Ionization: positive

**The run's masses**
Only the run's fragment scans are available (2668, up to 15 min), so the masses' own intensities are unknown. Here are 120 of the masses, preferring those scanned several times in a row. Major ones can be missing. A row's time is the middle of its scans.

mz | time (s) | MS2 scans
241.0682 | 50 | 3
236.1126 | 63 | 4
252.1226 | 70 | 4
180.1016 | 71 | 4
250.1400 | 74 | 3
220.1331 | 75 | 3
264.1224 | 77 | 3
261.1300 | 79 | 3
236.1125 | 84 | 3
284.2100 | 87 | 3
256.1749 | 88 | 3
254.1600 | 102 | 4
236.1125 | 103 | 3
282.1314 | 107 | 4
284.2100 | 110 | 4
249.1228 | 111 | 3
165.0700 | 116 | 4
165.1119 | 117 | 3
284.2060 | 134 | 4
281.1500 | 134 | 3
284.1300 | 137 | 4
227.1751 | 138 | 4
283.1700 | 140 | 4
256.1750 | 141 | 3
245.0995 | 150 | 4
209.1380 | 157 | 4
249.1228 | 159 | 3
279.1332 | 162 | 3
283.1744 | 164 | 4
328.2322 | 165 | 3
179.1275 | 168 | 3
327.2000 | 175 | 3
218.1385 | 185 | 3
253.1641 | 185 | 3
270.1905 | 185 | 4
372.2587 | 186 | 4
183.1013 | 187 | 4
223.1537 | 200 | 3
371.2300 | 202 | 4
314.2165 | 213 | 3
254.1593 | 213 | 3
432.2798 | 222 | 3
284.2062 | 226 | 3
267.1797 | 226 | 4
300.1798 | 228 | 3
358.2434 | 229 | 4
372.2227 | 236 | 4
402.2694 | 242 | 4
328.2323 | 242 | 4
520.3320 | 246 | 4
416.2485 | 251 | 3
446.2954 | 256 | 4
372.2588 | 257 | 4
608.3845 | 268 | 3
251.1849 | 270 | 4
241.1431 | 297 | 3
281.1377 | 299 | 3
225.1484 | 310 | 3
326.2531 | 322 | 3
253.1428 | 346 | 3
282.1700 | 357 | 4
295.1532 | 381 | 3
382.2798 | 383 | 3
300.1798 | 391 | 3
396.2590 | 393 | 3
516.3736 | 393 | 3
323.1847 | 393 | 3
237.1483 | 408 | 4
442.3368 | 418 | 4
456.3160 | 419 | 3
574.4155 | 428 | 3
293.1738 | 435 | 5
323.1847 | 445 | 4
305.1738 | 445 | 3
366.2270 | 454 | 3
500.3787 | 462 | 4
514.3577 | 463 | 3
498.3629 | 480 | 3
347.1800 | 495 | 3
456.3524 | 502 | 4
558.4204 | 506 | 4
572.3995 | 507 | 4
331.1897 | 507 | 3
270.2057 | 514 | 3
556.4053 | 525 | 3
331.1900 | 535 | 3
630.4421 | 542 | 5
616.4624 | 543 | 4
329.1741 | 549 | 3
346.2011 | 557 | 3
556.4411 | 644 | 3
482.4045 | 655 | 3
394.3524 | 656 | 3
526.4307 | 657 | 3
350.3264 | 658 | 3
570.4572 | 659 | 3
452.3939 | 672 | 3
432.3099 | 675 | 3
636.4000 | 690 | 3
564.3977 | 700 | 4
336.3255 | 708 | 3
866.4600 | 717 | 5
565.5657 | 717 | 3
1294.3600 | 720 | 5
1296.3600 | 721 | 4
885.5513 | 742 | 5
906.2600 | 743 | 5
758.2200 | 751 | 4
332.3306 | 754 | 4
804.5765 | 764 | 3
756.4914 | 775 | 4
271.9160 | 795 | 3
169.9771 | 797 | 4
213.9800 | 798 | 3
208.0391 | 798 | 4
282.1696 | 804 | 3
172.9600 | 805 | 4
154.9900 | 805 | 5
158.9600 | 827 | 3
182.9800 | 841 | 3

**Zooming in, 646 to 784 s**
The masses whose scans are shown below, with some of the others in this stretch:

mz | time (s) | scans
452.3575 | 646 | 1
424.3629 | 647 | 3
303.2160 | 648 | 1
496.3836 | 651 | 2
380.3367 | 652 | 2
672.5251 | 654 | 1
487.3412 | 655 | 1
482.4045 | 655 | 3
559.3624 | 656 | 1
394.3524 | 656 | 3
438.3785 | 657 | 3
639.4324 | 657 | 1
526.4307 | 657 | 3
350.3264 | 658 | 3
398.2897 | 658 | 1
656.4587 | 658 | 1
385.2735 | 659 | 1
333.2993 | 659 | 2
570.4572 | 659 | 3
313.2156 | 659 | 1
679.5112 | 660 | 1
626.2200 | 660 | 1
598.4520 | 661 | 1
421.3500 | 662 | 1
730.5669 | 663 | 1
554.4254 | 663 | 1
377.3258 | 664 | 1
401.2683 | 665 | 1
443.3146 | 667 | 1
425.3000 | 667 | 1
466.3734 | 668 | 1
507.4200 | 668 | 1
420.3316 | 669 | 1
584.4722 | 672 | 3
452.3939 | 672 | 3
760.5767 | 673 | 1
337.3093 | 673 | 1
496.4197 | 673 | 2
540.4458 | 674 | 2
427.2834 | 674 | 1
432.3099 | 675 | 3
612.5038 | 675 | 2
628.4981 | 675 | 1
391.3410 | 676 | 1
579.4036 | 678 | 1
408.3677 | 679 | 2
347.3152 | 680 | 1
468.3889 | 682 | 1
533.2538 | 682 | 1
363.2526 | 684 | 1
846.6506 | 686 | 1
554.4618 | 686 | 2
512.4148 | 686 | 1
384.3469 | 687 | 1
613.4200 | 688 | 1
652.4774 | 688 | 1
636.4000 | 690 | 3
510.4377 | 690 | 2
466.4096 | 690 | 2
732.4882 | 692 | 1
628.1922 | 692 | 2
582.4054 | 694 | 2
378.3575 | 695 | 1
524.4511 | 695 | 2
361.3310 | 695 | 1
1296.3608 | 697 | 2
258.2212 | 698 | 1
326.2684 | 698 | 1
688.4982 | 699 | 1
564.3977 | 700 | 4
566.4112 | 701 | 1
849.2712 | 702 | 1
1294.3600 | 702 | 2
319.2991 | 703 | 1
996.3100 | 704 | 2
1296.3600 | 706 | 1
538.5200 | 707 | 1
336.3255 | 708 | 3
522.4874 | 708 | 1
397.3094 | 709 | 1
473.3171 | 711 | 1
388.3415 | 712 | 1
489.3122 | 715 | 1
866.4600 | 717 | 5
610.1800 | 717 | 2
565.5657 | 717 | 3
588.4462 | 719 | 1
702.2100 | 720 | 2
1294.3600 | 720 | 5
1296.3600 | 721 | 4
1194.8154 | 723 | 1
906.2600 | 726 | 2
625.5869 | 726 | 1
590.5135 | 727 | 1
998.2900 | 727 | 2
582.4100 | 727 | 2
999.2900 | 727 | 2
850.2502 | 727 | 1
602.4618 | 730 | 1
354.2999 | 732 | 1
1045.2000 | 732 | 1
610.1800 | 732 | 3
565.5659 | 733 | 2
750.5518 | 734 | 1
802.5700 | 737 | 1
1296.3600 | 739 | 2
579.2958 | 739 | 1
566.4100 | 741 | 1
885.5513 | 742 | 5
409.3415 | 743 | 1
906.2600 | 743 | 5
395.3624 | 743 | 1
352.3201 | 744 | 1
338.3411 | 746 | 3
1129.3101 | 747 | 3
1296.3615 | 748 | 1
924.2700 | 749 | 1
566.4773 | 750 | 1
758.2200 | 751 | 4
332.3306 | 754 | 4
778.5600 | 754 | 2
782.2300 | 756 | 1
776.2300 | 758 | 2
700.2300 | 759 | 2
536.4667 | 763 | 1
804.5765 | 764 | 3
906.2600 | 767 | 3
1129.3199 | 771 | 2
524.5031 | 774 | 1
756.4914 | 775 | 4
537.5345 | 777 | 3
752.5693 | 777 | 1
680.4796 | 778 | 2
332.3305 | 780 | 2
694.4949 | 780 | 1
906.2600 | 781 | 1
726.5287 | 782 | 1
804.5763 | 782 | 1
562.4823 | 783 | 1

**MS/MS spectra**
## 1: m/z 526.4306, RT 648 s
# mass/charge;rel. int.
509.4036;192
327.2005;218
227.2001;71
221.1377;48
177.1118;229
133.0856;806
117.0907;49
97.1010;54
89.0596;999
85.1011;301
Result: Likely formula C27H56O8 ([M+NH4]+, ion C27H60NO8+). Confidence 0.95. Class: Organooxygen compounds.
Peaks: m/z 509.4036 C27H57O8+ (loss of NH3) | m/z 327.2005 C14H31O8+ (loss of C13H29N) | m/z 227.2001 C14H27O2+ | m/z 117.0907 C6H13O2+ | m/z 97.1010 C7H13+ | m/z 85.1011 C6H13+
Chance of each structure for C27H56O8 [M+NH4]+: CCCCCCCCCCCCCOCCOCCOCCOCCOCCOCCOCCO, p=19% | CCCCCCCCCCCC(C)OCCOCCOCCOCCOCCOCCOCCO (in silico), p=10% | other, p=71%

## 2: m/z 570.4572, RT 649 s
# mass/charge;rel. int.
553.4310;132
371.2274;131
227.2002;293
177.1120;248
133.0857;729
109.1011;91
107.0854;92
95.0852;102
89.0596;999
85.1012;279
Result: Likely formula C29H60O9 ([M+NH4]+, ion C29H64NO9+). Confidence 0.93. Class: Organooxygen compounds.
Peaks: m/z 553.4310 C29H61O9+ (loss of NH3) | m/z 371.2274 C16H35O9+ (loss of C13H29N) | m/z 227.2002 C14H27O2+ | m/z 177.1120 C8H17O4+ | m/z 109.1011 C8H13+ | m/z 107.0854 C8H11+ | m/z 95.0852 C7H11+ | m/z 89.0596 C4H9O2+ | m/z 85.1012 C6H13+

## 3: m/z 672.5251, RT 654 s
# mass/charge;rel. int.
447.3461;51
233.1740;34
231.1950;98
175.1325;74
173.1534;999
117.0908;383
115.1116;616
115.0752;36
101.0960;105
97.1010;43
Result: Likely formula C34H70O11 ([M+NH4]+, ion C34H74NO11+). Confidence 0.95. Class: Organooxygen compounds.
Peaks: m/z 231.1950 C13H27O3+ | m/z 175.1325 C9H19O3+ | m/z 173.1534 C10H21O2+ | m/z 117.0908 C6H13O2+ | m/z 115.1116 C7H15O+ | m/z 101.0960 C6H13O+ | m/z 97.1010 C7H13+
Chance of each structure for C34H70O11 [M+NH4]+: CCCCOC(C)COC(C)COC(C)COC(C)COC(C)COC(C)COC(C)COC(C)COC(C)COC(C)CO, p=15% | CCCCOCC(C)OCC(C)OCC(C)OCC(C)OCC(C)OCC(C)OCC(C)OCC(C)OCC(C)OCC(C)O (in silico), p=12% | other, p=73%

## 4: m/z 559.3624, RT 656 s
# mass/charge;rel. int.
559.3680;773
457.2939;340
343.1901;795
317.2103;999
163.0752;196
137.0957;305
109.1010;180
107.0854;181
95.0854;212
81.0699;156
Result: Candidate ion formulas, none certain: C33H51O7+, score 0.90. Assuming C33H51O7+: assigned product ions: 457.2939 C28H41O5+, 343.1901 C21H27O4+, 317.2103 C20H29O3+, 163.0752 C10H11O2+, 137.0957 C9H13O+, 109.1010 C8H13+, 107.0854 C8H11+, 95.0854 C7H11+, 81.0699 C6H9+.

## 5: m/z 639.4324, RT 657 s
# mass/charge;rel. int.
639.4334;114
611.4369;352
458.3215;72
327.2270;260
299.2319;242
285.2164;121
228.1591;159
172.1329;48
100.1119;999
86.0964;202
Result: Likely formula C33H58N4O8 ([M+H]+, ion C33H59N4O8+). Confidence 1.00. Class: Peptidomimetics.
Peaks: m/z 639.4334 precursor | m/z 611.4369 C32H59N4O7+ (loss of CO) | m/z 458.3215 C23H44N3O6+ (loss of C10H15NO2) | m/z 327.2270 C17H31N2O4+ | m/z 299.2319 C16H31N2O3+ | m/z 285.2164 C15H29N2O3+ | m/z 228.1591 C12H22NO3+ | m/z 172.1329 C9H18NO2+ | m/z 100.1119 C6H14N+ | m/z 86.0964 C5H12N+

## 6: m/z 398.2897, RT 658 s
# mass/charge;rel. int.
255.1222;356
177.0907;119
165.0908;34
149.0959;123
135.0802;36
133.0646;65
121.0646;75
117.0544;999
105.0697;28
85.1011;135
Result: Composition C22H40NO5+; not identified further. Confidence 1.00. Class: Phenol ethers.
Peaks: m/z 255.1222 C13H19O5+ (loss of C9H21N) | m/z 177.0907 C11H13O2+ | m/z 149.0959 C10H13O+ | m/z 133.0646 C9H9O+ | m/z 121.0646 C8H9O+ | m/z 117.0544 C5H9O3+ | m/z 85.1011 C6H13+

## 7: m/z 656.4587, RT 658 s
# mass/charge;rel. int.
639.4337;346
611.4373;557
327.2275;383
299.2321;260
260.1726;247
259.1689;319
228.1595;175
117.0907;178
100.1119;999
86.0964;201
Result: Elutes with scan 5, and together they fit one molecule, C33H58N4O8, as [M+H]+ there and [M+NH4]+ here. That would make the ion C33H62N5O8+.
Peaks: m/z 639.4337 C33H59N4O8+ (loss of NH3) | m/z 611.4373 C32H59N4O7+ (loss of CH3NO) | m/z 327.2275 C17H31N2O4+ | m/z 299.2321 C16H31N2O3+ | m/z 259.1689 C17H23O2+ | m/z 228.1595 C12H22NO3+ | m/z 117.0907 C6H13O2+ | m/z 100.1119 C6H14N+ | m/z 86.0964 C5H12N+
Chance of each structure for C33H58N4O8 [M+NH4]+: CC(C)CC1NC(=O)C(C(C)C)NC(=O)CC(C)COC(=O)C(CC(C)C)N(C)C(=O)C(C(C)C)NC(=O)C(C(C)C)OC1=O, p=11% | Sporidesmolide-I, CC(C)CC1N=C(O)C(C(C)C)N=C(O)C(C(C)C)OC(=O)C(CC(C)C)N(C)C(=O)C(C(C)C)N=C(O)C(C(C)C)OC1=O, p=6% | other, p=83%

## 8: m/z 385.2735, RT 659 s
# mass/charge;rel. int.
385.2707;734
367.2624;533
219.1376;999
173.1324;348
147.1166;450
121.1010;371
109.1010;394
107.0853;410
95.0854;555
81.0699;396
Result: Composition C25H37O3+; not identified further. Confidence 1.00.
Peaks: m/z 385.2707 precursor | m/z 367.2624 C25H35O2+ (loss of H2O) | m/z 219.1376 C14H19O2+ (loss of C11H18O) | m/z 173.1324 C13H17+ | m/z 147.1166 C11H15+ | m/z 109.1010 C8H13+ | m/z 107.0853 C8H11+ | m/z 95.0854 C7H11+ | m/z 81.0699 C6H9+

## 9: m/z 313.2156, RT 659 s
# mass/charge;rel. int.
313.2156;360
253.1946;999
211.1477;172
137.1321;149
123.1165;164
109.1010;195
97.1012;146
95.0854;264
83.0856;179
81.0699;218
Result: Best ion formula, uncertain: C21H29O2+. Another ion of the same compound would help confirm this. Confidence 0.89.
Peaks: m/z 313.2156 precursor | m/z 253.1946 C19H25+ (loss of C2H4O2) | m/z 211.1477 C16H19+ (loss of C5H10O2) | m/z 137.1321 C10H17+ (loss of C11H12O2) | m/z 123.1165 C9H15+ (loss of C12H14O2) | m/z 109.1010 C8H13+ | m/z 97.1012 C7H13+ | m/z 95.0854 C7H11+ | m/z 83.0856 C6H11+ | m/z 81.0699 C6H9+

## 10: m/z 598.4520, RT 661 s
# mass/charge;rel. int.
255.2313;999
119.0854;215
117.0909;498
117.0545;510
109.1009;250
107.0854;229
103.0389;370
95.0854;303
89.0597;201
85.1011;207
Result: Likely formula C30H60O10 ([M+NH4]+, ion C30H64NO10+). Confidence 0.98.
Peaks: m/z 255.2313 C16H31O2+ | m/z 119.0854 C9H11+ | m/z 117.0909 C6H13O2+ | m/z 117.0545 C5H9O3+ | m/z 109.1009 C8H13+ | m/z 107.0854 C8H11+ | m/z 103.0389 C4H7O3+ | m/z 95.0854 C7H11+ | m/z 89.0597 C4H9O2+ | m/z 85.1011 C6H13+

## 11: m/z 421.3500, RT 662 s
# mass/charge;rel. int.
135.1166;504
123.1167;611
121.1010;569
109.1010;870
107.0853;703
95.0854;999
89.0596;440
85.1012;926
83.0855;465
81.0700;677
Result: By mass alone: 135.1166 C10H15+, 123.1167 C9H15+, 109.1010 C8H13+, 107.0853 C8H11+, 95.0854 C7H11+, 89.0596 C4H9O2+, 85.1012 C6H13+, 83.0855 C6H11+, 81.0700 C6H9+.

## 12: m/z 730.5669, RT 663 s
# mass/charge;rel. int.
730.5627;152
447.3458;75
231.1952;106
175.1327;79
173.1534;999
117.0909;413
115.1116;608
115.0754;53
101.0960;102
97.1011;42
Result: Likely formula C37H76O12 ([M+NH4]+, ion C37H80NO12+). Confidence 0.91. Class: Organooxygen compounds.
Peaks: m/z 730.5627 precursor | m/z 231.1952 C13H27O3+ | m/z 175.1327 C9H19O3+ | m/z 173.1534 C10H21O2+ | m/z 117.0909 C6H13O2+ | m/z 115.1116 C7H15O+ | m/z 115.0754 C6H11O2+ | m/z 101.0960 C6H13O+ | m/z 97.1011 C7H13+
Chance of each structure for C37H76O12 [M+NH4]+: CCCCOCC(C)OCC(C)OCC(C)OCC(C)OCC(C)OCC(C)OCC(C)OCC(C)OCC(C)OCC(C)OCC(C)O, p=38% | CCCCOC(C)COC(C)COC(C)COC(C)COC(C)COC(C)COC(C)COC(C)COC(C)COC(C)COC(C)CO, p=13% | CCCCOCCCOCCCOCCCOCCCOCCCOCCCOCCCOCCCOCCCOCCCOCCCO, p=3% | other, p=46%

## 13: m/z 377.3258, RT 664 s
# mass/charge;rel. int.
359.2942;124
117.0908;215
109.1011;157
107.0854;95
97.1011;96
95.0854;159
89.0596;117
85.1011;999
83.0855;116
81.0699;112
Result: Likely formula C21H44O5 ([M+H]+, ion C21H45O5+). Confidence 0.93.
Peaks: m/z 117.0908 C6H13O2+ | m/z 109.1011 C8H13+ | m/z 107.0854 C8H11+ | m/z 97.1011 C7H13+ | m/z 95.0854 C7H11+ | m/z 85.1011 C6H13+ | m/z 83.0855 C6H11+ | m/z 81.0699 C6H9+

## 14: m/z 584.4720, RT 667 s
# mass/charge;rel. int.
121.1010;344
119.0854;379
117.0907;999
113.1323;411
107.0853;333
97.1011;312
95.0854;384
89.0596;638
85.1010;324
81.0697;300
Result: Likely formula C30H62O9 ([M+NH4]+, ion C30H66NO9+). Confidence 0.94. Class: Organooxygen compounds.
Peaks: m/z 119.0854 C9H11+ | m/z 117.0907 C6H13O2+ | m/z 113.1323 C8H17+ | m/z 107.0853 C8H11+ | m/z 97.1011 C7H13+ | m/z 95.0854 C7H11+ | m/z 89.0596 C4H9O2+ | m/z 85.1010 C6H13+ | m/z 81.0697 C6H9+

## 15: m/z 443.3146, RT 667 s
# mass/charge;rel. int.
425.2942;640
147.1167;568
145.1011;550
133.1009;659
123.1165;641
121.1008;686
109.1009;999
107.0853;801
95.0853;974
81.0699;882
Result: Composition C28H43O4+; not identified further. Confidence 1.00.
Peaks: m/z 147.1167 C11H15+ | m/z 123.1165 C9H15+ | m/z 109.1009 C8H13+ | m/z 107.0853 C8H11+ | m/z 95.0853 C7H11+ | m/z 81.0699 C6H9+

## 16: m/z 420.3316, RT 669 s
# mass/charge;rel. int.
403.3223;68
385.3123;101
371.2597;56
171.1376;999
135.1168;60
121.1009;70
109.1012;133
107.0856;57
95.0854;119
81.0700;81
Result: [M+NH4]+ of C22H42O6; a weak lead is Triethylene glycol bis(2-ethylhexanoate), CCCCC(CC)C(=O)OCCOCCOCCOC(=O)C(CC)CCCC or something close to it. Confidence 0.58.
Peaks: m/z 171.1376 C10H19O2+ | m/z 135.1168 C10H15+ | m/z 109.1012 C8H13+ | m/z 107.0856 C8H11+ | m/z 95.0854 C7H11+ | m/z 81.0700 C6H9+
Chance of each structure for C22H42O6 [M+NH4]+: Triethylene glycol bis(2-ethylhexanoate), CCCCC(CC)C(=O)OCCOCCOCCOC(=O)C(CC)CCCC, p=34% | 2-[2-(2-octanoyloxyethoxy)ethoxy]ethyl octanoate, CCCCCCCC(=O)OCCOCCOCCOC(=O)CCCCCCC, p=9% | other, p=57%

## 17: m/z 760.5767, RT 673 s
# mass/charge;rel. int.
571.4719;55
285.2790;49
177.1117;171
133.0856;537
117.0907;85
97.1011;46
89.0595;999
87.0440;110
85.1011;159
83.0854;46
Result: Likely formula C38H78O13 ([M+NH4]+, ion C38H82NO13+). Confidence 0.96. Class: Organooxygen compounds.
Peaks: m/z 285.2790 C18H37O2+ | m/z 177.1117 C8H17O4+ | m/z 117.0907 C6H13O2+ | m/z 97.1011 C7H13+ | m/z 89.0595 C4H9O2+ | m/z 87.0440 C4H7O2+ | m/z 85.1011 C6H13+ | m/z 83.0854 C6H11+

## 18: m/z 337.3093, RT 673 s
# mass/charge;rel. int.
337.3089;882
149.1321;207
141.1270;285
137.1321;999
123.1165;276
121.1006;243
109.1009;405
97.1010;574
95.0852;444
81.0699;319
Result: Composition C22H41O2+; not identified further. Confidence 0.95.
Peaks: m/z 337.3089 precursor | m/z 149.1321 C11H17+ (loss of C11H24O2) | m/z 141.1270 C9H17O+ (loss of C13H24O) | m/z 137.1321 C10H17+ | m/z 123.1165 C9H15+ | m/z 109.1009 C8H13+ | m/z 97.1010 C7H13+ | m/z 95.0852 C7H11+ | m/z 81.0699 C6H9+

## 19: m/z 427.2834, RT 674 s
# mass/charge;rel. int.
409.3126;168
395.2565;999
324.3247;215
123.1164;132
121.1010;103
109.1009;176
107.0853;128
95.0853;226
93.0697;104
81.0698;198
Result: Composition C27H39O4+; not identified further. Confidence 0.97.
Peaks: m/z 395.2565 C26H35O3+ (loss of CH4O) | m/z 123.1164 C9H15+ | m/z 109.1009 C8H13+ | m/z 107.0853 C8H11+ | m/z 95.0853 C7H11+ | m/z 93.0697 C7H9+ | m/z 81.0698 C6H9+

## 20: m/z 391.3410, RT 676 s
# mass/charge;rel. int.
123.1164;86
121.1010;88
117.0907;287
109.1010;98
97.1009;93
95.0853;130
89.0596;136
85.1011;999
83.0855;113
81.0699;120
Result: Likely formula C22H46O5 ([M+H]+, ion C22H47O5+). Confidence 0.93.
Peaks: m/z 123.1164 C9H15+ | m/z 117.0907 C6H13O2+ | m/z 109.1010 C8H13+ | m/z 97.1009 C7H13+ | m/z 95.0853 C7H11+ | m/z 85.1011 C6H13+ | m/z 83.0855 C6H11+ | m/z 81.0699 C6H9+

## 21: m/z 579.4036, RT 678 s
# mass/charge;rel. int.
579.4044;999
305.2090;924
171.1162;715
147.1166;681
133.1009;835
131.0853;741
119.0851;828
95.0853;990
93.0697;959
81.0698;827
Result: By mass alone: 171.1162 C13H15+, 147.1166 C11H15+, 131.0853 C10H11+, 119.0851 C9H11+, 95.0853 C7H11+, 93.0697 C7H9+, 81.0698 C6H9+.

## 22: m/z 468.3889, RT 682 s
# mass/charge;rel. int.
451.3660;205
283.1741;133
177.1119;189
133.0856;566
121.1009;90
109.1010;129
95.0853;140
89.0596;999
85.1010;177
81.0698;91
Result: Composition C24H54NO7+; not identified further. Another ion of the same compound would help confirm this. Confidence 0.93.
Peaks: m/z 283.1741 C12H27O7+ (loss of C12H27N) | m/z 109.1010 C8H13+ | m/z 95.0853 C7H11+ | m/z 85.1010 C6H13+ | m/z 81.0698 C6H9+

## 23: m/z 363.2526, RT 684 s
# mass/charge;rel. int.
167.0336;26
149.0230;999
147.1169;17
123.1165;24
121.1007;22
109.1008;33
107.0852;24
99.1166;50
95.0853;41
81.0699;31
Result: Composition C22H35O4+; not identified further. Confidence 1.00. Class: Benzene and substituted derivatives.
Peaks: m/z 149.0230 C8H5O3+ | m/z 99.1166 C7H15+ | m/z 95.0853 C7H11+

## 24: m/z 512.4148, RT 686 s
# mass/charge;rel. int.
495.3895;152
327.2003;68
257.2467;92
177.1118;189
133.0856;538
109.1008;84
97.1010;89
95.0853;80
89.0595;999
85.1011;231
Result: Composition C26H58NO8+; not identified further. Confidence 0.99. Class: Organooxygen compounds.
Peaks: m/z 495.3895 C26H55O8+ (loss of NH3) | m/z 327.2003 C14H31O8+ (loss of C12H27N) | m/z 257.2467 C16H33O2+ | m/z 177.1118 C8H17O4+ | m/z 109.1008 C8H13+ | m/z 97.1010 C7H13+ | m/z 95.0853 C7H11+ | m/z 89.0595 C4H9O2+ | m/z 85.1011 C6H13+

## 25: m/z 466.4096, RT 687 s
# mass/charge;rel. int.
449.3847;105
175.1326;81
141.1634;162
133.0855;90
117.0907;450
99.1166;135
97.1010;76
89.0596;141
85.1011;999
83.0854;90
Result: Likely formula C25H52O6 ([M+NH4]+, ion C25H56NO6+). Confidence 0.97. Class: Organooxygen compounds.
Peaks: m/z 175.1326 C9H19O3+ | m/z 141.1634 C10H21+ | m/z 117.0907 C6H13O2+ | m/z 99.1166 C7H15+ | m/z 97.1010 C7H13+ | m/z 85.1011 C6H13+ | m/z 83.0854 C6H11+
Chance of each structure for C25H52O6 [M+NH4]+: CCCCCCCCCCOCC(C)OCC(C)OCC(C)OCC(C)OCC(C)O (in silico), p=19% | CCCCCCCCCCOC(C)COC(C)COC(C)COC(C)COC(C)CO, p=4% | other, p=77%

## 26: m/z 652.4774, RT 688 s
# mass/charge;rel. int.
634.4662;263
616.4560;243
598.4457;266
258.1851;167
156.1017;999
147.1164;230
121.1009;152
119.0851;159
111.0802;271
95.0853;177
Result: Composition C37H66NO8+; not identified further. Confidence 0.97.
Peaks: m/z 634.4662 C37H64NO7+ (loss of H2O) | m/z 616.4560 C37H62NO6+ (loss of 2 H2O) | m/z 598.4457 C37H60NO5+ (loss of 3 H2O) | m/z 258.1851 C17H24NO+ | m/z 156.1017 C8H14NO2+ | m/z 147.1164 C11H15+ | m/z 119.0851 C9H11+ | m/z 111.0802 C7H11O+ | m/z 95.0853 C7H11+

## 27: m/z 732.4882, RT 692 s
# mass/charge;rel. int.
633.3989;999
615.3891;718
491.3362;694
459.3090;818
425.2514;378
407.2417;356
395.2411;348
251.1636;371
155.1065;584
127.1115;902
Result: Likely formula C38H66O12 ([M+NH4]+, ion C38H70NO12+). Confidence 0.98.
Peaks: m/z 633.3989 C36H57O9+ | m/z 615.3891 C36H55O8+ | m/z 425.2514 C23H37O7+ | m/z 395.2411 C22H35O6+ | m/z 251.1636 C15H23O3+ | m/z 155.1065 C9H15O2+ | m/z 127.1115 C8H15O+

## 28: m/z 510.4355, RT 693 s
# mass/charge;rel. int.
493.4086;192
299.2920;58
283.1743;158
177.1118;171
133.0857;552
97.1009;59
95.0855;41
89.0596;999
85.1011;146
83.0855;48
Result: Likely formula C27H56O7 ([M+NH4]+, ion C27H60NO7+). Confidence 0.97. Class: Organooxygen compounds.
Peaks: m/z 493.4086 C27H57O7+ (loss of NH3) | m/z 283.1743 C12H27O7+ | m/z 97.1009 C7H13+ | m/z 95.0855 C7H11+ | m/z 85.1011 C6H13+ | m/z 83.0855 C6H11+
Chance of each structure for C27H56O7 [M+NH4]+: CCCCCCCCCCCCCCCOCCOCCOCCOCCOCCOCCO, p=50% | other, p=50%

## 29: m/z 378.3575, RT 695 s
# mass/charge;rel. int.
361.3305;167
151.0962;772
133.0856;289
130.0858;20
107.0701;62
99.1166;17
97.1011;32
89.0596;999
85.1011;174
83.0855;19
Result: [M+NH4]+ of C21H44O4; a weak lead is 2-[2-(2-pentadecoxyethoxy)ethoxy]ethanol, CCCCCCCCCCCCCCCOCCOCCOCCO or something close to it. Confidence 0.66. Class: Organooxygen compounds.
Peaks: m/z 361.3305 C21H45O4+ (loss of NH3) | m/z 151.0962 C6H15O4+ | m/z 107.0701 C4H11O3+ | m/z 85.1011 C6H13+

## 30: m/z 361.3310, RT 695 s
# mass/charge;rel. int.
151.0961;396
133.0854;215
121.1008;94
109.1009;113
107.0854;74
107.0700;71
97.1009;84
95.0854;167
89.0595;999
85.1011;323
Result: Comes out with scan 29, and together they fit one molecule, C21H44O4, as [M+NH4]+ there and [M+H]+ here. So this ion is probably C21H45O4+.
Peaks: m/z 151.0961 C6H15O4+ | m/z 109.1009 C8H13+ | m/z 107.0854 C8H11+ | m/z 107.0700 C4H11O3+ | m/z 97.1009 C7H13+ | m/z 95.0854 C7H11+ | m/z 85.1011 C6H13+
Chance of each structure for C21H44O4 [M+H]+: 2-[2-(2-pentadecoxyethoxy)ethoxy]ethanol, CCCCCCCCCCCCCCCOCCOCCOCCO, p=37% | other, p=63%

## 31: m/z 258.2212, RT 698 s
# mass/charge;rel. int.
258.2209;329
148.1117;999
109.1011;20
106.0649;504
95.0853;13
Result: Likely formula C18H27N ([M+H]+, ion C18H28N+). Confidence 0.96.
Peaks: m/z 258.2209 precursor | m/z 148.1117 C10H14N+ (loss of C8H14) | m/z 106.0649 C7H8N+ (loss of C11H20)

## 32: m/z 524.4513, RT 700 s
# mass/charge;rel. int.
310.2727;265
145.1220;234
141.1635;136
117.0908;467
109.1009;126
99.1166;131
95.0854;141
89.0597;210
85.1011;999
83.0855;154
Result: Likely formula C28H58O7 ([M+NH4]+, ion C28H62NO7+). Confidence 0.93. Class: Organooxygen compounds.
Peaks: m/z 145.1220 C8H17O2+ | m/z 141.1635 C10H21+ | m/z 117.0908 C6H13O2+ | m/z 109.1009 C8H13+ | m/z 99.1166 C7H15+ | m/z 95.0854 C7H11+ | m/z 85.1011 C6H13+ | m/z 83.0855 C6H11+
Chance of each structure for C28H58O7 [M+NH4]+: CCCCCCCCCCOCC(C)OCC(C)OCC(C)OCC(C)OCC(C)OCC(C)O (in silico), p=15% | other, p=85%

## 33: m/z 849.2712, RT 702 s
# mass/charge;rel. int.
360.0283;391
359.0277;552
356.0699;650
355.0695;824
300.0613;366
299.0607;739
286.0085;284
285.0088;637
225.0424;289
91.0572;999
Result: Reads as siloxane background ion. Confidence 0.95.

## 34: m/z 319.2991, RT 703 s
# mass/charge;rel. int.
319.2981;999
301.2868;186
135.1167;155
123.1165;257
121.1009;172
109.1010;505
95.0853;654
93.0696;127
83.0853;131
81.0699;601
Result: Composition C22H39O+; not identified further. Confidence 1.00. Class: Fatty Acyls.
Peaks: m/z 319.2981 precursor | m/z 135.1167 C10H15+ (loss of C12H24O) | m/z 123.1165 C9H15+ (loss of C13H24O) | m/z 109.1010 C8H13+ | m/z 95.0853 C7H11+ | m/z 93.0696 C7H9+ | m/z 83.0853 C6H11+ | m/z 81.0699 C6H9+

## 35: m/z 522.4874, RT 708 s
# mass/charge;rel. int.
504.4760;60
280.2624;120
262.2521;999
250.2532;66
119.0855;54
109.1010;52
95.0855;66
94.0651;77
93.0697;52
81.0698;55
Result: A weak lead: Cer 33:2;O2, C33H63NO3, [M+H]+. Confidence 0.67.
Peaks: m/z 504.4760 C33H62NO2+ (loss of H2O) | m/z 280.2624 C18H34NO+ | m/z 262.2521 C18H32N+ | m/z 250.2532 C17H32N+ | m/z 119.0855 C9H11+ | m/z 109.1010 C8H13+ | m/z 95.0855 C7H11+ | m/z 94.0651 C6H8N+ | m/z 93.0697 C7H9+ | m/z 81.0698 C6H9+

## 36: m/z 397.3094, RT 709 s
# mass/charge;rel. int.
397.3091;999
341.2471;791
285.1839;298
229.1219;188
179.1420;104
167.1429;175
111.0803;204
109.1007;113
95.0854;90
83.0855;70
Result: Best ion formula, uncertain: C27H41O2+. Confidence 0.85.
Peaks: m/z 397.3091 precursor | m/z 341.2471 C23H33O2+ (loss of C4H8) | m/z 285.1839 C19H25O2+ (loss of C8H16) | m/z 229.1219 C15H17O2+ (loss of C12H24) | m/z 179.1420 C12H19O+ | m/z 167.1429 C11H19O+ | m/z 111.0803 C7H11O+ | m/z 109.1007 C8H13+ | m/z 95.0854 C7H11+ | m/z 83.0855 C6H11+

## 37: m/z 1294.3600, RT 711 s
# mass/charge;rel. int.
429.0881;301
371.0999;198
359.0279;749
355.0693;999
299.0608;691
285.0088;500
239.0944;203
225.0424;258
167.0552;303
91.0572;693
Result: Reads as siloxane background ion. Confidence 0.95.

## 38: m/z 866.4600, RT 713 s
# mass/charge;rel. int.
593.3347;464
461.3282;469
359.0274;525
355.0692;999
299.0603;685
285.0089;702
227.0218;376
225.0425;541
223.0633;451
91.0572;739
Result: Reads as siloxane background ion. Confidence 0.95.

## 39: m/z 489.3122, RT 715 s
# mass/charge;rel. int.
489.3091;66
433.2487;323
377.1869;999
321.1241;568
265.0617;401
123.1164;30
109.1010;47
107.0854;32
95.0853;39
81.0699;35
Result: Likely formula C29H45O4P ([M+H]+, ion C29H46O4P+). Confidence 0.94. Class: Organic phosphoric acids and derivatives.
Peaks: m/z 489.3091 precursor | m/z 433.2487 C25H38O4P+ (loss of C4H8) | m/z 377.1869 C21H30O4P+ (loss of C8H16) | m/z 321.1241 C17H22O4P+ (loss of C12H24) | m/z 265.0617 C13H14O4P+ | m/z 109.1010 C8H13+

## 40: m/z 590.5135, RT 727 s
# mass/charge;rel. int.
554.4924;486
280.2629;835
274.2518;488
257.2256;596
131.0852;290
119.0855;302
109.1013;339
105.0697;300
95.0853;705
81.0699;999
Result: Composition C37H68NO4+; not identified further. Confidence 0.98.
Peaks: m/z 554.4924 C37H64NO2+ (loss of 2 H2O) | m/z 280.2629 C18H34NO+ | m/z 274.2518 C19H32N+ | m/z 257.2256 C19H29+ | m/z 131.0852 C10H11+ | m/z 119.0855 C9H11+ | m/z 109.1013 C8H13+ | m/z 105.0697 C8H9+ | m/z 95.0853 C7H11+ | m/z 81.0699 C6H9+

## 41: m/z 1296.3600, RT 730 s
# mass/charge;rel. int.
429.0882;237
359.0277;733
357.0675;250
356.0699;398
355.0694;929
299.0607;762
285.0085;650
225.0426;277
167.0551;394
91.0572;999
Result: Reads as siloxane background ion. Confidence 0.95.

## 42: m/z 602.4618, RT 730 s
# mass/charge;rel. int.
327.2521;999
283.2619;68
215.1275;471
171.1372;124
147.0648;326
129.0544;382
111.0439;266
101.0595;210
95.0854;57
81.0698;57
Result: Likely formula C33H60O8 ([M+NH4]+, ion C33H64NO8+). Confidence 0.93.
Peaks: m/z 327.2521 C19H35O4+ | m/z 283.2619 C18H35O2+ | m/z 215.1275 C11H19O4+ | m/z 171.1372 C10H19O2+ | m/z 147.0648 C6H11O4+ | m/z 129.0544 C6H9O3+ | m/z 111.0439 C6H7O2+ | m/z 101.0595 C5H9O2+ | m/z 95.0854 C7H11+ | m/z 81.0698 C6H9+
Chance of each structure for C33H60O8 [M+NH4]+: CCCCC(CC)COC(=O)CCCCC(=O)OCC(C)(C)COC(=O)CCCCC(=O)OCC(CC)CCCC (in silico), p=11% | other, p=89%

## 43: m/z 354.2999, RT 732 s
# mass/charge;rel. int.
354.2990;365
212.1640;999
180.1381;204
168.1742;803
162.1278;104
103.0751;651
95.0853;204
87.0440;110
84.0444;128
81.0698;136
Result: Composition C21H40NO3+; not identified further. Confidence 0.95.
Peaks: m/z 354.2990 precursor | m/z 212.1640 C12H22NO2+ (loss of C9H18O) | m/z 180.1381 C11H18NO+ (loss of C10H22O2) | m/z 168.1742 C11H22N+ (loss of C10H18O3) | m/z 162.1278 C11H16N+ | m/z 103.0751 C5H11O2+ | m/z 95.0853 C7H11+ | m/z 87.0440 C4H7O2+ | m/z 84.0444 C4H6NO+ | m/z 81.0698 C6H9+

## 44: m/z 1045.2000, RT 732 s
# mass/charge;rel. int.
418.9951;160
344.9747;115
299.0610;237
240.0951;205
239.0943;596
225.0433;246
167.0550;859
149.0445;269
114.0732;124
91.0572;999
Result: By mass alone: 149.0445 C5H9O5+.

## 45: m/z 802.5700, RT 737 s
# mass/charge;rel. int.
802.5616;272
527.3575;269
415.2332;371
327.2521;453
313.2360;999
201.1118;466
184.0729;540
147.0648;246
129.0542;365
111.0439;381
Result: The ion is best explained as C47H81NO7P+.
Peaks: m/z 327.2521 C19H35O4+ | m/z 313.2360 C18H33O4+ | m/z 201.1118 C10H17O4+ | m/z 184.0729 C5H15NO4P+ | m/z 147.0648 C6H11O4+ | m/z 129.0542 C6H9O3+ | m/z 111.0439 C6H7O2+

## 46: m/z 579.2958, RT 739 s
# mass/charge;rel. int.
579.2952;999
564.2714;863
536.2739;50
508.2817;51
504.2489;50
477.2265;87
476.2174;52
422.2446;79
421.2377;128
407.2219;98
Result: Likely formula C35H38N4O4 ([M+H]+, ion C35H39N4O4+). Confidence 0.95. Class: Tetrapyrroles and derivatives.
Peaks: m/z 579.2952 precursor | m/z 564.2714 C34H36N4O4+• | m/z 477.2265 C30H29N4O2+ (loss of C5H10O2)
Chance of each structure for C35H38N4O4 [M+H]+: CCC1=C(C)C2=NC1=CC1=C(C)C3=C(O)CC(=C4NC(=C(C)C5=NC(=C2)C(C(C)=O)=C5C)C(C)C4CCC(=O)OC)C3=N1, p=13% | CCC(O)=C1C2=NC(=C1C)C=C1NC(=C3CC(=O)C4=C(C)C(=CC5=NC(=C2)C(C)=C5CC)N=C34)C(CCC(=O)OC)C1C, p=6% | other, p=81%

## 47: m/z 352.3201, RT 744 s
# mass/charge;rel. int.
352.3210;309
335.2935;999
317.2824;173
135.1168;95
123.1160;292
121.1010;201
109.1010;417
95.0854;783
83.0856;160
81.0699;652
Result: Composition C22H42NO2+; not identified further. Confidence 1.00.
Peaks: m/z 352.3210 precursor | m/z 335.2935 C22H39O2+ (loss of NH3) | m/z 317.2824 C22H37O+ (loss of H2O + NH3) | m/z 135.1168 C10H15+ | m/z 123.1160 C9H15+ | m/z 109.1010 C8H13+ | m/z 95.0854 C7H11+ | m/z 83.0856 C6H11+ | m/z 81.0699 C6H9+

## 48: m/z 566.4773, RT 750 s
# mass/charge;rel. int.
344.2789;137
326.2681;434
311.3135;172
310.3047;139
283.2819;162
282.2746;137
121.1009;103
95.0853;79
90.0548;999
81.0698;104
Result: Likely formula C34H63NO5 ([M+H]+, ion C34H64NO5+). Confidence 0.94. Class: Carboxylic acids and derivatives.
Peaks: m/z 344.2789 C19H38NO4+ | m/z 326.2681 C19H36NO3+ | m/z 95.0853 C7H11+ | m/z 90.0548 C3H8NO2+ | m/z 81.0698 C6H9+
Chance of each structure for C34H63NO5 [M+H]+: COC(=O)CNC(=O)CC(CCCCCCCCCCC(C)C)OC(=O)CCC=CCCCCCCCC(C)C (in silico), p=21% | other, p=79%

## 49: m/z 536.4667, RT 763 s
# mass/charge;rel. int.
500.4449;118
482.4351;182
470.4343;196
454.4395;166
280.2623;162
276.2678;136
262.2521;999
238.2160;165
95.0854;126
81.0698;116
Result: [M+H]+ of Cer 33:3;O3, C33H61NO4. Confidence 0.91.
Peaks: m/z 500.4449 C33H58NO2+ (loss of 2 H2O) | m/z 482.4351 C33H56NO+ (loss of 3 H2O) | m/z 470.4343 C32H56NO+ | m/z 454.4395 C32H56N+ | m/z 280.2623 C18H34NO+ | m/z 276.2678 C19H34N+ | m/z 262.2521 C18H32N+ | m/z 238.2160 C15H28NO+ | m/z 95.0854 C7H11+ | m/z 81.0698 C6H9+

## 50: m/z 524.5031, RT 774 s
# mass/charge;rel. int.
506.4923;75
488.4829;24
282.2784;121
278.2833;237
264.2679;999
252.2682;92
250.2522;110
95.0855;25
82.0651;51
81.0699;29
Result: ceramide; Cer 18:1;O2/15:0; C33H65NO3; [M+H]+.
Peaks: m/z 506.4923 C33H64NO2+ (loss of H2O) | m/z 282.2784 C18H36NO+ | m/z 278.2833 C19H36N+ | m/z 264.2679 C18H34N+ | m/z 252.2682 C17H34N+ | m/z 250.2522 C17H32N+ | m/z 82.0651 C5H8N+

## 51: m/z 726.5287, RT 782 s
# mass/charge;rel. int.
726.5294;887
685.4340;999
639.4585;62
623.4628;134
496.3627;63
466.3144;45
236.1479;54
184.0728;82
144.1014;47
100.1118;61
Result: DGTS 34:7, C44H71NO7, [M+H]+; DGTS or DGTA betaine lipid by its class-specific fragments.
Peaks: m/z 726.5294 precursor | m/z 639.4585 C40H63O6+ (loss of C4H9NO) | m/z 496.3627 C28H50NO6+ | m/z 466.3144 C26H44NO6+ | m/z 236.1479 C10H22NO5+ | m/z 144.1014 C7H14NO2+ | m/z 100.1118 C6H14N+

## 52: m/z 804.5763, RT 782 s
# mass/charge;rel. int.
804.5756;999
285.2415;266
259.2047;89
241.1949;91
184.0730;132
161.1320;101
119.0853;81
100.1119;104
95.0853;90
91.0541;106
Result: Lipid: DGTS 40:10 (C50H77NO7, [M+H]+).
Peaks: m/z 804.5756 precursor | m/z 285.2415 C17H33O3+ | m/z 259.2047 C18H27O+ | m/z 241.1949 C18H25+ | m/z 161.1320 C12H17+ | m/z 119.0853 C9H11+ | m/z 100.1119 C6H14N+ | m/z 95.0853 C7H11+ | m/z 91.0541 C7H7+

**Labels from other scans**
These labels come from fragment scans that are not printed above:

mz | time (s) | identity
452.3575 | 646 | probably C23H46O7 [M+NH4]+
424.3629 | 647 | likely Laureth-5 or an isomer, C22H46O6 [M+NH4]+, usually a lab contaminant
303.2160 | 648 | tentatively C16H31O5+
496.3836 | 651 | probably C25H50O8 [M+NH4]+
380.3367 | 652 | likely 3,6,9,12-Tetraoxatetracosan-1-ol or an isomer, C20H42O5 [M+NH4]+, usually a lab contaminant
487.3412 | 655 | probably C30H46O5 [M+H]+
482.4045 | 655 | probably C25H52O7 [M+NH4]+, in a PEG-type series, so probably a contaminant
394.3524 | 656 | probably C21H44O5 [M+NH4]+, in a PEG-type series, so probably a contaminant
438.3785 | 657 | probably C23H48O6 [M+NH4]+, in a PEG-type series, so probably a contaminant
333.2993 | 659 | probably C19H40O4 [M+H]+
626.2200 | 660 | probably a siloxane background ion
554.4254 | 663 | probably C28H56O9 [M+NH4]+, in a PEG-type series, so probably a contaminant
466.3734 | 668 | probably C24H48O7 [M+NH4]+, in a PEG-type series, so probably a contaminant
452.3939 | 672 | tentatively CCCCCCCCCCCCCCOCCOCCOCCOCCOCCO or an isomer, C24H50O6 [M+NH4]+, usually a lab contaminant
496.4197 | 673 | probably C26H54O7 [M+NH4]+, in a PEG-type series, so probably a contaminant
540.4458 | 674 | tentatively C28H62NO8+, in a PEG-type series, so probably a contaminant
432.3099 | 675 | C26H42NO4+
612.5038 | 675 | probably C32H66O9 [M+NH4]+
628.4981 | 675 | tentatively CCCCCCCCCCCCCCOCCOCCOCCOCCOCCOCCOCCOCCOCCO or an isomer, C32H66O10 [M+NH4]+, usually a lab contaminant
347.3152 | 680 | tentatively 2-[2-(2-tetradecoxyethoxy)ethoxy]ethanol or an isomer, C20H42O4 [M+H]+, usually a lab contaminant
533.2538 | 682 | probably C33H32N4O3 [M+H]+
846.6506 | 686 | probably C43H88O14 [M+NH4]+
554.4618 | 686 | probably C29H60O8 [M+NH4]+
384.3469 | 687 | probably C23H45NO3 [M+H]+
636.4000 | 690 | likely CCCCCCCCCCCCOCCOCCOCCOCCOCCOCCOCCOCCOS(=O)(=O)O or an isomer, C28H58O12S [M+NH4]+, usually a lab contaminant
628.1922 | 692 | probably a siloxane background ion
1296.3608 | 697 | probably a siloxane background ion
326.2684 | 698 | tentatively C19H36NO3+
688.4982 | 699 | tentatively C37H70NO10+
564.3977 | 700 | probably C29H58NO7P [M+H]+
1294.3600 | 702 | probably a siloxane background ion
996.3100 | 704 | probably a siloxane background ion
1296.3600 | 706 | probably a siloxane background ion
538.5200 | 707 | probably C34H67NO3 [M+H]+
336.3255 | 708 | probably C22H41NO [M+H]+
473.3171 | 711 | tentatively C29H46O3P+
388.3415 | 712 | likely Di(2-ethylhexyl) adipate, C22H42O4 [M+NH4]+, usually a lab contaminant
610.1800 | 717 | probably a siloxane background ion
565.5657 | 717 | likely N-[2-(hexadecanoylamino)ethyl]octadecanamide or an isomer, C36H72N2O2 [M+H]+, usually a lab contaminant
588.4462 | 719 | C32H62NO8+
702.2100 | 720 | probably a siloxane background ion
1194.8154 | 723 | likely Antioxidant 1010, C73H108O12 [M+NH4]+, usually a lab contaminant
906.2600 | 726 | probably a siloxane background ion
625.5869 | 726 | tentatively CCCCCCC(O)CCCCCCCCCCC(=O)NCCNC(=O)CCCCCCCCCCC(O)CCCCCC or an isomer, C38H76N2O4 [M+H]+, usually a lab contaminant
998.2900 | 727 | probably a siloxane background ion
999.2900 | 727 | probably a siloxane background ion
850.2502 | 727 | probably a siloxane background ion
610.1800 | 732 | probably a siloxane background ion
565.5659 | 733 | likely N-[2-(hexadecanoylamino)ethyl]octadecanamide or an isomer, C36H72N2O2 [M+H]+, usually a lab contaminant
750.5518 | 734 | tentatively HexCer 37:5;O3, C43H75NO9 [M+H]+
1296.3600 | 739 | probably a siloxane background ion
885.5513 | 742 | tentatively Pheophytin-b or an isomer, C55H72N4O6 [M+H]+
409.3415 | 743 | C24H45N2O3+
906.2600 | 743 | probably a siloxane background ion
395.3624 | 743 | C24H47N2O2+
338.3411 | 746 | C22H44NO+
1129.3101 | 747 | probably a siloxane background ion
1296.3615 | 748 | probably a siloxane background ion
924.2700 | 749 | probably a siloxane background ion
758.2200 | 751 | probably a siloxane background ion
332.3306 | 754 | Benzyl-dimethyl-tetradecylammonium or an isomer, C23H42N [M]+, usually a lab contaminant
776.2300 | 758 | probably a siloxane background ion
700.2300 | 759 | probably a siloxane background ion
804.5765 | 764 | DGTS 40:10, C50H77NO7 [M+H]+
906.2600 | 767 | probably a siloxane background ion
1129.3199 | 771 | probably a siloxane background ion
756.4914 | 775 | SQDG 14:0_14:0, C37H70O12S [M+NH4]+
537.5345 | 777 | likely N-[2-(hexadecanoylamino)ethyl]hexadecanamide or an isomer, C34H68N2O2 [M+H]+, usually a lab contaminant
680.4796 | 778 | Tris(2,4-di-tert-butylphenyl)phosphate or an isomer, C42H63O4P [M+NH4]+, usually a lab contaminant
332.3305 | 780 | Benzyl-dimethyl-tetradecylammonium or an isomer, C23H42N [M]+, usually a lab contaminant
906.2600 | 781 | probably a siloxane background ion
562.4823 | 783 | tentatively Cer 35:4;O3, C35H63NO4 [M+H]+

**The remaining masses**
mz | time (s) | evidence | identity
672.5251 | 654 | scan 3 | probably C34H70O11 [M+NH4]+, in a PEG-type series, so probably a contaminant
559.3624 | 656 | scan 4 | unknown
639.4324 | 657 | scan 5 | probably C33H58N4O8 [M+H]+
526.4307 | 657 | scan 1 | probably C27H56O8 [M+NH4]+, in a PEG-type series, so probably a contaminant
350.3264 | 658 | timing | probably [M+NH4]+ of the molecule that gives 333.2993 (C19H40O4)
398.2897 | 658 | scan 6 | C22H40NO5+
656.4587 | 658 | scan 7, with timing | probably [M+NH4]+ of the molecule that gives 639.4324 (C33H58N4O8)
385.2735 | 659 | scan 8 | C25H37O3+
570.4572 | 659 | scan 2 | probably C29H60O9 [M+NH4]+, in a PEG-type series, so probably a contaminant
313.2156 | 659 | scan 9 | tentatively C21H29O2+
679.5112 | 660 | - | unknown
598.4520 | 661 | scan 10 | probably C30H60O10 [M+NH4]+, in a PEG-type series, so probably a contaminant
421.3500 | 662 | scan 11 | unknown
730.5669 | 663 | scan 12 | probably C37H76O12 [M+NH4]+
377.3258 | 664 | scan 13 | probably C21H44O5 [M+H]+
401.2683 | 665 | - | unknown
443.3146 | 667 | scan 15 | C28H43O4+
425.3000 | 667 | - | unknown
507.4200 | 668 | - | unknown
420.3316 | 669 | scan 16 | tentatively Triethylene glycol bis(2-ethylhexanoate) or an isomer, C22H42O6 [M+NH4]+, usually a lab contaminant
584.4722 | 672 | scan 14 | probably C30H62O9 [M+NH4]+, in a PEG-type series, so probably a contaminant
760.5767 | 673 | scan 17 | probably C38H78O13 [M+NH4]+, in a PEG-type series, so probably a contaminant
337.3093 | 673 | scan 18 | C22H41O2+
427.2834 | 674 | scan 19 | C27H39O4+
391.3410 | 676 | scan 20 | probably C22H46O5 [M+H]+
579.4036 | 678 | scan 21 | unknown
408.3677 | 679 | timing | probably [M+NH4]+ of the molecule that gives 391.3410 (C22H46O5)
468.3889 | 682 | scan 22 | probably C24H54NO7+
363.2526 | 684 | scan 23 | C22H35O4+
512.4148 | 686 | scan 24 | C26H58NO8+
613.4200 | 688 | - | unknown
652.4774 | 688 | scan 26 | C37H66NO8+
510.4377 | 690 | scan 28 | probably C27H56O7 [M+NH4]+
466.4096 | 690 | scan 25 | probably C25H52O6 [M+NH4]+
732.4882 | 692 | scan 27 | probably C38H66O12 [M+NH4]+
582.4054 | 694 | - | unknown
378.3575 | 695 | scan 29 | tentatively 2-[2-(2-pentadecoxyethoxy)ethoxy]ethanol or an isomer, C21H44O4 [M+NH4]+, usually a lab contaminant
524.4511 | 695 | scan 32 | probably C28H58O7 [M+NH4]+
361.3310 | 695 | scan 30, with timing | probably [M+H]+ of the molecule that gives 378.3575 (tentatively 2-[2-(2-pentadecoxyethoxy)ethoxy]ethanol or an isomer), usually a lab contaminant
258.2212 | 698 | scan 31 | probably C18H27N [M+H]+
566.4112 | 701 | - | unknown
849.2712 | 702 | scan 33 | probably a siloxane background ion
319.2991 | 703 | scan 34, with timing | probably [M+H-NH3]+ of the molecule that gives 336.3255 (C22H41NO)
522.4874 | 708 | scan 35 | tentatively Cer 33:2;O2, C33H63NO3 [M+H]+
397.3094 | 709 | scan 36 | tentatively C27H41O2+
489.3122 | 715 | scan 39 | probably C29H45O4P [M+H]+
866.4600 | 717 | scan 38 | probably a siloxane background ion
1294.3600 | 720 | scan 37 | probably a siloxane background ion
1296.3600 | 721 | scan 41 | probably a siloxane background ion
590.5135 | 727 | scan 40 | C37H68NO4+
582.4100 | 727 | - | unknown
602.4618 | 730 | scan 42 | probably C33H60O8 [M+NH4]+
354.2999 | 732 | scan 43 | C21H40NO3+
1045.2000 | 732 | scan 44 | unknown
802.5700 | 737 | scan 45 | C47H81NO7P+
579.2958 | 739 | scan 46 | probably C35H38N4O4 [M+H]+
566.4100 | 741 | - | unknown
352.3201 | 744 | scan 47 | C22H42NO2+
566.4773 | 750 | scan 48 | probably C34H63NO5 [M+H]+
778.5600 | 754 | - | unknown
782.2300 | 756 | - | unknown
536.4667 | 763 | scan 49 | Cer 33:3;O3, C33H61NO4 [M+H]+
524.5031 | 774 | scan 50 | Cer 18:1;O2/15:0, C33H65NO3 [M+H]+
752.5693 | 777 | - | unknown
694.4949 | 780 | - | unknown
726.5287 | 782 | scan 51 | DGTS 34:7, C44H71NO7 [M+H]+
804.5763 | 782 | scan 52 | DGTS 40:10, C50H77NO7 [M+H]+

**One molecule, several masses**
- At 657 s, 2 masses probably come from one molecule, C33H58N4O8: 639.4324 [M+H]+ and 656.4587 [M+NH4]+.
- At 659 s, 2 masses probably come from one molecule, C19H40O4: 333.2993 [M+H]+ and 350.3264 [M+NH4]+.
- At 676 s, 2 masses probably come from one molecule, C22H46O5: 391.3410 [M+H]+ and 408.3677 [M+NH4]+.
- At 695 s, 2 masses probably come from one molecule, tentatively 2-[2-(2-pentadecoxyethoxy)ethoxy]ethanol or an isomer (C21H44O4), usually a lab contaminant: 378.3575 [M+NH4]+ and 361.3310 [M+H]+.
- At 708 s, 2 masses probably come from one molecule, C22H41NO: 336.3255 [M+H]+ and 319.2991 [M+H-NH3]+.